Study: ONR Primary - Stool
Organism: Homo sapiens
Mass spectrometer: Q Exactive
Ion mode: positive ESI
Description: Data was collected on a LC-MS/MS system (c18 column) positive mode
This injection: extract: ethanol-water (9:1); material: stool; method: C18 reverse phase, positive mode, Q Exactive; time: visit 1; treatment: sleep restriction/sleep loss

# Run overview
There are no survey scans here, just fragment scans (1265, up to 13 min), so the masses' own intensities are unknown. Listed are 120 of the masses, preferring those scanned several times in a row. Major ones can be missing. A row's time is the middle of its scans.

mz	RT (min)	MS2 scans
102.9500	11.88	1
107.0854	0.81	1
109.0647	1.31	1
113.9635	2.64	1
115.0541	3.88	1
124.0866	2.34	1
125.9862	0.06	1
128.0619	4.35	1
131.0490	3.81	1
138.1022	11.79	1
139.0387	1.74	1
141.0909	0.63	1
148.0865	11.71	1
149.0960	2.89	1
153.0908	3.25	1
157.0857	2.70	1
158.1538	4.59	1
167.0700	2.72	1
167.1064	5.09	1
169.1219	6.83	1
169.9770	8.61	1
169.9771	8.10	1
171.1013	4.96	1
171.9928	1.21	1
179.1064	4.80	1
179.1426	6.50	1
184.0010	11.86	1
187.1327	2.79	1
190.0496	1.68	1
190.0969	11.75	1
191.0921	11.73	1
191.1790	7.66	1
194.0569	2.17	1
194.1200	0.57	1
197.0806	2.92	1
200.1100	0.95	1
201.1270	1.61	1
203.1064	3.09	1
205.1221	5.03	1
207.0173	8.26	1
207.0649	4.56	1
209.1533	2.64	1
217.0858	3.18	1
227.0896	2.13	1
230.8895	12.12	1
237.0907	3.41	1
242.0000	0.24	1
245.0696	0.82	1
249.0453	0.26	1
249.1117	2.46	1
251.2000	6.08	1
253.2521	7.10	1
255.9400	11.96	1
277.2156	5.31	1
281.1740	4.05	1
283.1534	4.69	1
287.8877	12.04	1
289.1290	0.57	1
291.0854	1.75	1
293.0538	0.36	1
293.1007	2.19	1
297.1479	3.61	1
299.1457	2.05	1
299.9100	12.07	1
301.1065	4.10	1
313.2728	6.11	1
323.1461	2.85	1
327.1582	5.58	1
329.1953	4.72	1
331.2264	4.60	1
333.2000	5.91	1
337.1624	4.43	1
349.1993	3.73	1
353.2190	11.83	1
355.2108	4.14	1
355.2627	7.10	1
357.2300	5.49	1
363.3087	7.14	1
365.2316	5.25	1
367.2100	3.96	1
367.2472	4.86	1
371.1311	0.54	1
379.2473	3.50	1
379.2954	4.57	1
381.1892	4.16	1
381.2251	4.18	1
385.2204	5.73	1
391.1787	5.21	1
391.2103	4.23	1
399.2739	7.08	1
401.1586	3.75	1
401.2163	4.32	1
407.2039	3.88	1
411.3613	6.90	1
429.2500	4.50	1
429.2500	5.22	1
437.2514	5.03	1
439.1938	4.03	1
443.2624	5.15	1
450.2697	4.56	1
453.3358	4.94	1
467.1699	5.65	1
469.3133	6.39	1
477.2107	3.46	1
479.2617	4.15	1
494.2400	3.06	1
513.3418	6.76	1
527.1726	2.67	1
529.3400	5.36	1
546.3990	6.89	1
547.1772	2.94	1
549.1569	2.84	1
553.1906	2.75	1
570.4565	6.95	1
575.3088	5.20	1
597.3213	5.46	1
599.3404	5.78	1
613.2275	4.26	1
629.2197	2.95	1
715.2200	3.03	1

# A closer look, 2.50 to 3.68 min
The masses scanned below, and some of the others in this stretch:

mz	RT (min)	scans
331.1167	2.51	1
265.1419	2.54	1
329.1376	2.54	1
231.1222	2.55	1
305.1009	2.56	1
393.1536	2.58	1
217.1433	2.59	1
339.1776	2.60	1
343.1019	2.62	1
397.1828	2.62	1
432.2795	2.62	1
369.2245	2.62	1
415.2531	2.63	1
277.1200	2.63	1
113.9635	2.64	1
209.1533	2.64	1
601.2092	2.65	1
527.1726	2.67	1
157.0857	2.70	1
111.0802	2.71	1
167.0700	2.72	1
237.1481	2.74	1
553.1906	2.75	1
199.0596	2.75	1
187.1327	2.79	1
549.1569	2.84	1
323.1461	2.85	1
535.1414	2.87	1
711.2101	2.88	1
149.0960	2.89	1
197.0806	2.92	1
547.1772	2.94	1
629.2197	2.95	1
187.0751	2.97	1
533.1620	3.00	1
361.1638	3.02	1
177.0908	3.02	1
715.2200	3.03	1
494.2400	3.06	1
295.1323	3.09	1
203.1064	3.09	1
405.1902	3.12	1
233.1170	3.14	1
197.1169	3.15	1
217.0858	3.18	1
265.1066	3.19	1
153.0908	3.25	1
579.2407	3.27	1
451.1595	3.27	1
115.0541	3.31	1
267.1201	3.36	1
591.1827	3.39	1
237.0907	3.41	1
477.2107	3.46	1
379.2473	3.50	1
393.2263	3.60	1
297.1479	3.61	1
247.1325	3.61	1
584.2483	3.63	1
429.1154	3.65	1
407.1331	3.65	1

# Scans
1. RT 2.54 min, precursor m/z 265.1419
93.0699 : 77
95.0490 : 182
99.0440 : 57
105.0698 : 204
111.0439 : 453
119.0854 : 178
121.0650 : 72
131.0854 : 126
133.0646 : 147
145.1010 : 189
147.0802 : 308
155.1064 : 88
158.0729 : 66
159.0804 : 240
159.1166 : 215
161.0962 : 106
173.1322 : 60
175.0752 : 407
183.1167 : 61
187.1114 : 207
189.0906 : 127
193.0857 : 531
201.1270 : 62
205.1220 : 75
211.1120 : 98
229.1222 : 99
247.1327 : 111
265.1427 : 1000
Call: The ion is C15H21O4+. Estimated probability 1.00.
Peak assignments: 93.0699: C7H9+ | 95.0490: C6H7O+ | 99.0440: C5H7O2+ | 105.0698: C8H9+ | 111.0439: C6H7O2+ | 119.0854: C9H11+ | 121.0650: C8H9O+ | 131.0854: C10H11+ | 133.0646: C9H9O+ | 145.1010: C11H13+ | 147.0802: C10H11O+ | 155.1064: C9H15O2+ | 158.0729: C11H10O+• | 159.0804: C11H11O+ | 159.1166: C12H15+ | 161.0962: C11H13O+ | 173.1322: C13H17+ | 175.0752: C11H11O2+ | 183.1167: C14H15+ | 187.1114: C13H15O+ | 189.0906: C12H13O2+ | 193.0857: C11H13O3+ | 201.1270: C14H17O+ | 205.1220: C13H17O2+ | 211.1120: C15H15O+ | 229.1222: C15H17O2+ | 247.1327: C15H19O3+ | 265.1427: precursor

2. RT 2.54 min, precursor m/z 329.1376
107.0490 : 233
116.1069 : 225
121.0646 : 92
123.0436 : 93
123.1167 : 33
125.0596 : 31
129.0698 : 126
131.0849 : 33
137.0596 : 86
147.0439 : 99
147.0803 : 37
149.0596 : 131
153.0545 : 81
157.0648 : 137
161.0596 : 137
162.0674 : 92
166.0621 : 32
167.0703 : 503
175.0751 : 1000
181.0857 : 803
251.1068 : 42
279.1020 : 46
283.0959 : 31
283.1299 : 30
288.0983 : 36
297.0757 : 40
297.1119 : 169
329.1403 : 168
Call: The ion is C19H21O5+. Estimated probability 0.97.
Peak assignments: 107.0490: C7H7O+ | 121.0646: C8H9O+ | 123.0436: C7H7O2+ | 129.0698: C10H9+ | 137.0596: C8H9O2+ | 147.0439: C9H7O2+ | 149.0596: C9H9O2+ | 153.0545: C8H9O3+ | 157.0648: C11H9O+ | 161.0596: C10H9O2+ | 167.0703: C9H11O3+ | 175.0751: C11H11O2+ | 181.0857: C10H13O3+ | 251.1068: C17H15O2+ | 279.1020: C18H15O3+ | 297.1119: C18H17O4+ | 329.1403: precursor

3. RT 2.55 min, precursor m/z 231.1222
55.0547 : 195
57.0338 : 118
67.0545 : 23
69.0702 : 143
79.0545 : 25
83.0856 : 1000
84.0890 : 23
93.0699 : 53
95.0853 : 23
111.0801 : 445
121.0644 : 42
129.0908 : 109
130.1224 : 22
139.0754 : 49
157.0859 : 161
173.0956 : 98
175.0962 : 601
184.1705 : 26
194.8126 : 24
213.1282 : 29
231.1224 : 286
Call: The ion is C11H19O5+. Estimated probability 0.99.
Peak assignments: 55.0547: C4H7+ | 57.0338: C3H5O+ | 69.0702: C5H9+ | 83.0856: C6H11+ | 93.0699: C7H9+ | 111.0801: C7H11O+ | 121.0644: C8H9O+ | 129.0908: C7H13O2+ | 139.0754: C8H11O2+ | 157.0859: C8H13O3+ | 175.0962: C8H15O4+ | 231.1224: precursor
Structure candidates for C11H18O5 [M+H]+, most likely first: 24% 8-(oxiran-2-ylmethoxy)-8-oxooctanoic acid, O=C(O)CCCCCCC(=O)OCC1CO1 | 3% O=C1CCCCCCC(=O)OC(CO)CO1 (in silico) | 73% not listed

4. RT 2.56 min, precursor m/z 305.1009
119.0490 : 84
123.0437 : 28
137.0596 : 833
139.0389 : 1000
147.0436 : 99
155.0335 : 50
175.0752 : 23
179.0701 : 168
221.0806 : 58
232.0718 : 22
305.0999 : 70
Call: Tentatively Symplocosidin, COc1cc(C2Oc3cc(O)cc(O)c3CC2O)ccc1O (C16H16O6, [M+H]+). Estimated probability 0.58. Class: Flavonoids.
Peak assignments: 119.0490: C8H7O+ | 137.0596: C8H9O2+ | 139.0389: C7H7O3+ | 147.0436: C9H7O2+ | 155.0335: C7H7O4+ | 179.0701: C10H11O3+ | 221.0806: C12H13O4+ | 305.0999: precursor
Structure candidates for C16H16O6 [M+H]+, most likely first: 58% Symplocosidin, COc1cc(C2Oc3cc(O)cc(O)c3CC2O)ccc1O | 10% 4'-O-Methylcatechin, COc1ccc(C2Oc3cc(O)cc(O)c3CC2O)cc1O | 32% not listed

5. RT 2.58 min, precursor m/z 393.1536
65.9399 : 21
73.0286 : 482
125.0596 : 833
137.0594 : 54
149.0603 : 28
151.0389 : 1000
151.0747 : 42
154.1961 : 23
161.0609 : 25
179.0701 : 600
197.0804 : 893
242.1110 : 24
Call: The ion is C20H25O8+. Estimated probability 1.00. Class: Organooxygen compounds.
Peak assignments: 73.0286: C3H5O2+ | 125.0596: C7H9O2+ | 137.0594: C8H9O2+ | 151.0389: C8H7O3+ | 151.0747: C9H11O2+ | 179.0701: C10H11O3+ | 197.0804: C10H13O4+

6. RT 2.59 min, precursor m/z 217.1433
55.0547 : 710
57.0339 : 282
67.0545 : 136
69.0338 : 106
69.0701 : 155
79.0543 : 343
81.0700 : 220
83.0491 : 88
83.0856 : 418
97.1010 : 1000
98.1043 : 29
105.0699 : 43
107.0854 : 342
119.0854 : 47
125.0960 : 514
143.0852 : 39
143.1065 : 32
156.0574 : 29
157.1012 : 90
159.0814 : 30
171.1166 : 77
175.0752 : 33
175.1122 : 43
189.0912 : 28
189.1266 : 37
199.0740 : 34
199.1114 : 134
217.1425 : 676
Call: A weak lead: MG 8:0;O, C11H22O5, [M+H-H2O]+. Estimated probability 0.56.
Peak assignments: 55.0547: C4H7+ | 57.0339: C3H5O+ | 67.0545: C5H7+ | 69.0338: C4H5O+ | 69.0701: C5H9+ | 79.0543: C6H7+ | 81.0700: C6H9+ | 83.0491: C5H7O+ | 83.0856: C6H11+ | 97.1010: C7H13+ | 105.0699: C8H9+ | 107.0854: C8H11+ | 119.0854: C9H11+ | 125.0960: C8H13O+ | 217.1425: precursor

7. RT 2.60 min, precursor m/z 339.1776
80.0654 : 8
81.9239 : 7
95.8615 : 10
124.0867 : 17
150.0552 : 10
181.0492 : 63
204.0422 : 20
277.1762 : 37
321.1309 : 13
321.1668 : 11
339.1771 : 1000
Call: Best ion formula, uncertain: C16H28NaO6+. A better scan would help confirm this. Estimated probability 0.77.
Peak assignments: 181.0492: C9H9O4+ | 277.1762: C15H26NaO3+ | 321.1668: C16H26NaO5+ | 339.1771: precursor

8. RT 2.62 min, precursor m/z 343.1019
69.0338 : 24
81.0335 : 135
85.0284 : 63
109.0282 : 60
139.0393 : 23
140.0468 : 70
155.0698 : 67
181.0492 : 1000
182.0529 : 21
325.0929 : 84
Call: Tentatively COc1cc(C(=O)OCC2OC(O)C(O)C(O)C2O)cc(OC)c1O or a related isomer (C15H20O10, [M+H-H2O]+). Estimated probability 0.59. Class: Tannins.
Peak assignments: 81.0335: C5H5O+ | 85.0284: C4H5O2+ | 109.0282: C6H5O2+ | 155.0698: C8H11O3+ | 181.0492: C9H9O4+ | 325.0929: C15H17O8+

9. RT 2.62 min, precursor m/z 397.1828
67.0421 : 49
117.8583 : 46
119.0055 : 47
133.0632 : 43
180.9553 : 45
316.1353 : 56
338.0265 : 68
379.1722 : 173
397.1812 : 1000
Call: Best ion formula, uncertain: C18H30NaO8+. A better scan would help confirm this.

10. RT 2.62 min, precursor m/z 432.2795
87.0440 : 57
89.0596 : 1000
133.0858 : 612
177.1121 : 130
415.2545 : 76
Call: Likely Nonaethylene glycol, OCCOCCOCCOCCOCCOCCOCCOCCOCCO (C18H38O10, [M+NH4]+). Estimated probability 0.88. Class: Organooxygen compounds.
Peak assignments: 87.0440: C4H7O2+ | 89.0596: C4H9O2+ (*CCOCCO) | 133.0858: C6H13O3+ (*CCOCCOCCO) | 177.1121: C8H17O4+ (*CCOCCOCCOCCO) | 415.2545: C18H39O10+
Structure candidates for C18H38O10 [M+NH4]+, most likely first: 88% Nonaethylene glycol, OCCOCCOCCOCCOCCOCCOCCOCCOCCO | 12% not listed

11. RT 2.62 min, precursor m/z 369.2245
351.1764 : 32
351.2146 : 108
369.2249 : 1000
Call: Best ion formula, uncertain: C18H34NaO6+. Estimated probability 0.86.
Peak assignments: 351.2146: C18H32NaO5+ | 369.2249: precursor

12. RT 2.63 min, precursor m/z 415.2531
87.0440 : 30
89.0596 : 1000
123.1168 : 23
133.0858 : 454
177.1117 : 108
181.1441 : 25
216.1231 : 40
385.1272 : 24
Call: Appears at about the same time as scan 10, and together they fit one molecule, C18H38O10, as [M+NH4]+ there and [M+H]+ here. C18H38O10, seen as [M+H]+; assigned to Nonaethylene glycol, OCCOCCOCCOCCOCCOCCOCCOCCOCCO. Estimated probability 0.91. Class: Organooxygen compounds.
Peak assignments: 89.0596: C4H9O2+ (*CCOCCO) | 133.0858: C6H13O3+ (*CCOCCOCCO) | 177.1117: C8H17O4+ (*CCOCCOCCOCCO)
Structure candidates for C18H38O10 [M+H]+, most likely first: 91% Nonaethylene glycol, OCCOCCOCCOCCOCCOCCOCCOCCOCCO | 9% not listed

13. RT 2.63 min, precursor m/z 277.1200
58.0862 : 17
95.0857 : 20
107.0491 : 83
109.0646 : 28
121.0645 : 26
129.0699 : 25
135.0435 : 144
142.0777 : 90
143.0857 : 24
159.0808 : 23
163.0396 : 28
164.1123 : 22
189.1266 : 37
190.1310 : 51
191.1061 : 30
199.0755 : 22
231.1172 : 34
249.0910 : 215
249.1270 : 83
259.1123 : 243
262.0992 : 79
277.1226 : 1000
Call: Small ions: 143.0857 C11H11+, 129.0699 C10H9+, 121.0645 C8H9O+, 109.0646 C7H9O+, 107.0491 C7H7O+, 95.0857 C7H11+.

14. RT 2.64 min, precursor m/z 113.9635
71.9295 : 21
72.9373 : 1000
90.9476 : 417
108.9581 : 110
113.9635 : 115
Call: Reads as iron adduct ion (FeC2H4NO+). Estimated probability 0.97.

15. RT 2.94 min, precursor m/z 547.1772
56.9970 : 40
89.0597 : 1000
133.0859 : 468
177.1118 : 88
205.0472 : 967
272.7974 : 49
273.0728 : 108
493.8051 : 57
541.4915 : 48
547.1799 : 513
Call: Likely formula C25H32O12 ([M+Na]+, ion C25H32NaO12+). Estimated probability 0.88.
Peak assignments: 89.0597: C4H9O2+ | 133.0859: C6H13O3+ | 177.1118: C8H17O4+ | 205.0472: C9H10NaO4+ | 273.0728: C13H14NaO5+ | 547.1799: precursor
Structure candidates for C25H32O12 [M+Na]+, most likely first: 8% COc1cc(C2Oc3cc(CCCO)cc(OC4OC(CO)C(O)C(O)C4O)c3OC2CO)ccc1O | 7% COc1cc(C2Oc3cc(CCCO)cc(O)c3OC2CO)ccc1OC1OC(CO)C(O)C(O)C1O | 85% not listed

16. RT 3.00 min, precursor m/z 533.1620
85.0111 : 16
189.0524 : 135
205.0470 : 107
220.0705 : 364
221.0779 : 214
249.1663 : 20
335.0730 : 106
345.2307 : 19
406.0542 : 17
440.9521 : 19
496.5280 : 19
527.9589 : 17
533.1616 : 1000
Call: Likely formula C24H30O12 ([M+Na]+, ion C24H30NaO12+). Estimated probability 0.87.
Peak assignments: 189.0524: C9H10NaO3+ | 205.0470: C9H10NaO4+ | 220.0705: C10H13NaO4+• | 221.0779: C10H14NaO4+ | 335.0730: C14H16NaO8+ | 533.1616: precursor

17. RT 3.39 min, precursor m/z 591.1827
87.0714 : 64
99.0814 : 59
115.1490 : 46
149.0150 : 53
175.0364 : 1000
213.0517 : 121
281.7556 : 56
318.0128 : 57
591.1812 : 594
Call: Ranked ion formulas (unconfirmed): C25H36O14P+ 0.20.

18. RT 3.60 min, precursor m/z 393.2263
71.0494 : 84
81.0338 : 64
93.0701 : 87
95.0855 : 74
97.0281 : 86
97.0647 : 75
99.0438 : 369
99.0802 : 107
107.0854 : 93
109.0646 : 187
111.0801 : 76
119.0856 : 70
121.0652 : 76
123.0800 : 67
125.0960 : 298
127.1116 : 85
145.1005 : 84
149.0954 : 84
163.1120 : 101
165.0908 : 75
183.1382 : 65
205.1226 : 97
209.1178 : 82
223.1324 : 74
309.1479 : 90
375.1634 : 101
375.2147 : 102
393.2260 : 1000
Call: The ion is C22H33O6+. Estimated probability 0.97.
Peak assignments: 71.0494: C4H7O+ | 81.0338: C5H5O+ | 93.0701: C7H9+ | 95.0855: C7H11+ | 97.0281: C5H5O2+ | 97.0647: C6H9O+ | 99.0438: C5H7O2+ | 99.0802: C6H11O+ | 107.0854: C8H11+ | 109.0646: C7H9O+ | 111.0801: C7H11O+ | 119.0856: C9H11+ | 121.0652: C8H9O+ | 123.0800: C8H11O+ | 125.0960: C8H13O+ | 127.1116: C8H15O+ | 145.1005: C11H13+ | 149.0954: C10H13O+ | 163.1120: C11H15O+ | 165.0908: C10H13O2+ | 183.1382: C11H19O2+ | 205.1226: C13H17O2+ | 209.1178: C12H17O3+ | 223.1324: C13H19O3+ | 309.1479: C20H21O3+ | 375.2147: C22H31O5+ | 393.2260: precursor

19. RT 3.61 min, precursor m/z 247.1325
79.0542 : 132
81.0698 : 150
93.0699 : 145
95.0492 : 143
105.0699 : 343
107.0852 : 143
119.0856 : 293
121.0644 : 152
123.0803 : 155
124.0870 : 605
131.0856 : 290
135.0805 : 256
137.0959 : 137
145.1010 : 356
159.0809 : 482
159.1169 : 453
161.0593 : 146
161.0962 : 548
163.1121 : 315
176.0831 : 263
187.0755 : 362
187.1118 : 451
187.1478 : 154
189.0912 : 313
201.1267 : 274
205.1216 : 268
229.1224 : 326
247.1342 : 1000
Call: Neutral losses: H2O to 229.1224, C2H2O to 205.1216, CH2O2 to 201.1267, C2H4O2 to 187.1118. Small ions: 163.1121 C11H15O+, 159.1169 C12H15+, 145.1010 C11H13+, 137.0959 C9H13O+, 135.0805 C9H11O+, 131.0856 C10H11+, 124.0870 C6H10N3+, 123.0803 C8H11O+, 119.0856 C9H11+, 107.0852 C8H11+, 105.0699 C8H9+, 95.0492 C6H7O+, 93.0699 C7H9+, 81.0698 C6H9+, 79.0542 C6H7+.

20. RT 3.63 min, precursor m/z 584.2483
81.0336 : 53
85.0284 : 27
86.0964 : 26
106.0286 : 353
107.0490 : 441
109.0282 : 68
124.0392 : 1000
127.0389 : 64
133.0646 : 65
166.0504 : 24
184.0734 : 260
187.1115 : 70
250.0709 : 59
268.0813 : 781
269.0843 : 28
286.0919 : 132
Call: The ion is C31H38NO10+. Estimated probability 0.98.
Peak assignments: 81.0336: C5H5O+ | 106.0286: C6H4NO+ | 107.0490: C7H7O+ | 109.0282: C6H5O2+ | 124.0392: C6H6NO2+ | 127.0389: C6H7O3+ | 133.0646: C9H9O+ | 187.1115: C13H15O+ | 250.0709: C12H12NO5+ | 268.0813: C12H14NO6+ | 286.0919: C12H16NO7+

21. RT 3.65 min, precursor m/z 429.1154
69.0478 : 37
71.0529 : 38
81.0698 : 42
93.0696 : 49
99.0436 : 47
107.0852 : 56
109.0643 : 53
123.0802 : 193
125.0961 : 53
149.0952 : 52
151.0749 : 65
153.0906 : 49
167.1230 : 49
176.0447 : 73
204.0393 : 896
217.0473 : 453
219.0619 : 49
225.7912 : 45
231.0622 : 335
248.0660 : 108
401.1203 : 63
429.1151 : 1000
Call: Likely formula C20H22O9 ([M+Na]+, ion C20H22NaO9+). Estimated probability 0.95.
Peak assignments: 81.0698: C6H9+ | 93.0696: C7H9+ | 99.0436: C5H7O2+ | 107.0852: C8H11+ | 109.0643: C7H9O+ | 123.0802: C8H11O+ | 125.0961: C8H13O+ | 149.0952: C10H13O+ | 151.0749: C9H11O2+ | 153.0906: C9H13O2+ | 204.0393: C9H9NaO4+• | 217.0473: C10H10NaO4+ | 219.0619: C10H12NaO4+ | 231.0622: C11H12NaO4+ | 248.0660: C11H13NaO5+• | 401.1203: C19H22NaO8+ | 429.1151: precursor
Structure candidates for C20H22O9 [M+Na]+, most likely first: 15% COc1cc(C(=O)C(CO)Oc2c(OC)cc(C=O)cc2OC)cc(OC)c1O (in silico) | 85% not listed

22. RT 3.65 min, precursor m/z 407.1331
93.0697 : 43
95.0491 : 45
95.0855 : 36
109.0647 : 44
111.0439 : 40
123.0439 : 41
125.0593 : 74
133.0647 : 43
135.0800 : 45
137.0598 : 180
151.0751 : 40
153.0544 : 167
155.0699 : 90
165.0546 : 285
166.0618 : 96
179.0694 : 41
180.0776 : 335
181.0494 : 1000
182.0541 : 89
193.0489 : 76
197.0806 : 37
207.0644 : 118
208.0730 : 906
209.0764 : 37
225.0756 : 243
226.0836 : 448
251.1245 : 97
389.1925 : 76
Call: Appears at about the same time as scan 21, and the two masses fit one molecule, C20H22O9, as [M+Na]+ there and [M+H]+ here. That would make the ion C20H23O9+.
Peak assignments: 93.0697: C7H9+ | 95.0491: C6H7O+ | 109.0647: C7H9O+ | 123.0439: C7H7O2+ | 125.0593: C7H9O2+ | 133.0647: C9H9O+ | 135.0800: C9H11O+ | 137.0598: C8H9O2+ | 151.0751: C9H11O2+ | 153.0544: C8H9O3+ | 155.0699: C8H11O3+ | 165.0546: C9H9O3+ | 179.0694: C10H11O3+ | 180.0776: C10H12O3+• | 181.0494: C9H9O4+ | 193.0489: C10H9O4+ | 207.0644: C11H11O4+ | 208.0730: C11H12O4+• | 225.0756: C11H13O5+ | 226.0836: C11H14O5+•
Structure candidates for C20H22O9 [M+H]+, most likely first: 13% COc1cc(C(=O)C(CO)Oc2c(OC)cc(C=O)cc2OC)cc(OC)c1O (in silico) | 87% not listed

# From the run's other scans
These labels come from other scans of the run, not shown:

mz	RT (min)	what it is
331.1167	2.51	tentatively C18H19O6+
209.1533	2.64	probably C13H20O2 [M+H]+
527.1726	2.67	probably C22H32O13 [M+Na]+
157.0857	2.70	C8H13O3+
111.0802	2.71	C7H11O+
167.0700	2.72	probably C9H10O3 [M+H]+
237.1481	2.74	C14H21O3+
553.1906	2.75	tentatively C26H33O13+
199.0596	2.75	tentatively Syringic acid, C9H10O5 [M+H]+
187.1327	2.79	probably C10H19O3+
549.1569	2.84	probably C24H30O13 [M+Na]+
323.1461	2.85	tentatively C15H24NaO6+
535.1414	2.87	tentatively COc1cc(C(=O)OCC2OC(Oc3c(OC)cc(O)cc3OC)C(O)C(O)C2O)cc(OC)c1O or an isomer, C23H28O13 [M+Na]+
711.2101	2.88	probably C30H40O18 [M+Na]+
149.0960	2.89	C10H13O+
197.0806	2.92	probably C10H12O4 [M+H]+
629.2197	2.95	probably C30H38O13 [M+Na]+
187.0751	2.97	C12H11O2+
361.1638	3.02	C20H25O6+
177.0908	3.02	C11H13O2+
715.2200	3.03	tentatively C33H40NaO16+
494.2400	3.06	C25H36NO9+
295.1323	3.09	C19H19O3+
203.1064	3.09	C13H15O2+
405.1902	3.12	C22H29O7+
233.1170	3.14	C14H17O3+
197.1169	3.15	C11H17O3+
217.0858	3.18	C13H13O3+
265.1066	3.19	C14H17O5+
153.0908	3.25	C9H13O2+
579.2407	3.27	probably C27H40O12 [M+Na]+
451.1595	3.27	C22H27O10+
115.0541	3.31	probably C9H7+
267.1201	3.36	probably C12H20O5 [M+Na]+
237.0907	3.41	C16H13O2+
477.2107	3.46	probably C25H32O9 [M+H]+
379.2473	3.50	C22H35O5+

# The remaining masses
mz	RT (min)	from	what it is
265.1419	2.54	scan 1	C15H21O4+
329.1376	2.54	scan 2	C19H21O5+
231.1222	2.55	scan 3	C11H19O5+
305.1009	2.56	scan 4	tentatively Symplocosidin, C16H16O6 [M+H]+
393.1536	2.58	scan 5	C20H25O8+
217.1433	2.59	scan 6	tentatively MG 8:0;O, C11H22O5 [M+H-H2O]+
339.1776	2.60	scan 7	tentatively C16H28NaO6+
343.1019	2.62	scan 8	tentatively COc1cc(C(=O)OCC2OC(O)C(O)C(O)C2O)cc(OC)c1O or an isomer, C15H20O10 [M+H-H2O]+
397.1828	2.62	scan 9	tentatively C18H30NaO8+
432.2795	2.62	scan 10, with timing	probably [M+NH4]+ of the molecule that gives 415.2531 (Nonaethylene glycol), usually a lab contaminant
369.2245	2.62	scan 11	tentatively C18H34NaO6+
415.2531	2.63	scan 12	Nonaethylene glycol, C18H38O10 [M+H]+, usually a lab contaminant
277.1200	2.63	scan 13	unassigned
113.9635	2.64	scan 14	probably an iron adduct ion
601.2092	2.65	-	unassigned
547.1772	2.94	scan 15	probably C25H32O12 [M+Na]+
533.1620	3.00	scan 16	probably C24H30O12 [M+Na]+
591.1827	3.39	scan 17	unassigned
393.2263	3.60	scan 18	C22H33O6+
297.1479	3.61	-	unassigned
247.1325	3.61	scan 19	unassigned
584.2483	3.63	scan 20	C31H38NO10+
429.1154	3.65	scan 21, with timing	probably [M+Na]+ of the molecule that gives 407.1331 (C20H22O9)
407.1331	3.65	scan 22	probably C20H22O9 [M+H]+

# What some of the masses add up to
- At 2.63 min, 2 masses probably come from one molecule, Nonaethylene glycol (C18H38O10), usually a lab contaminant: 415.2531 [M+H]+ and 432.2795 [M+NH4]+.
- At 3.65 min, 2 masses probably come from one molecule, C20H22O9: 407.1331 [M+H]+ and 429.1154 [M+Na]+.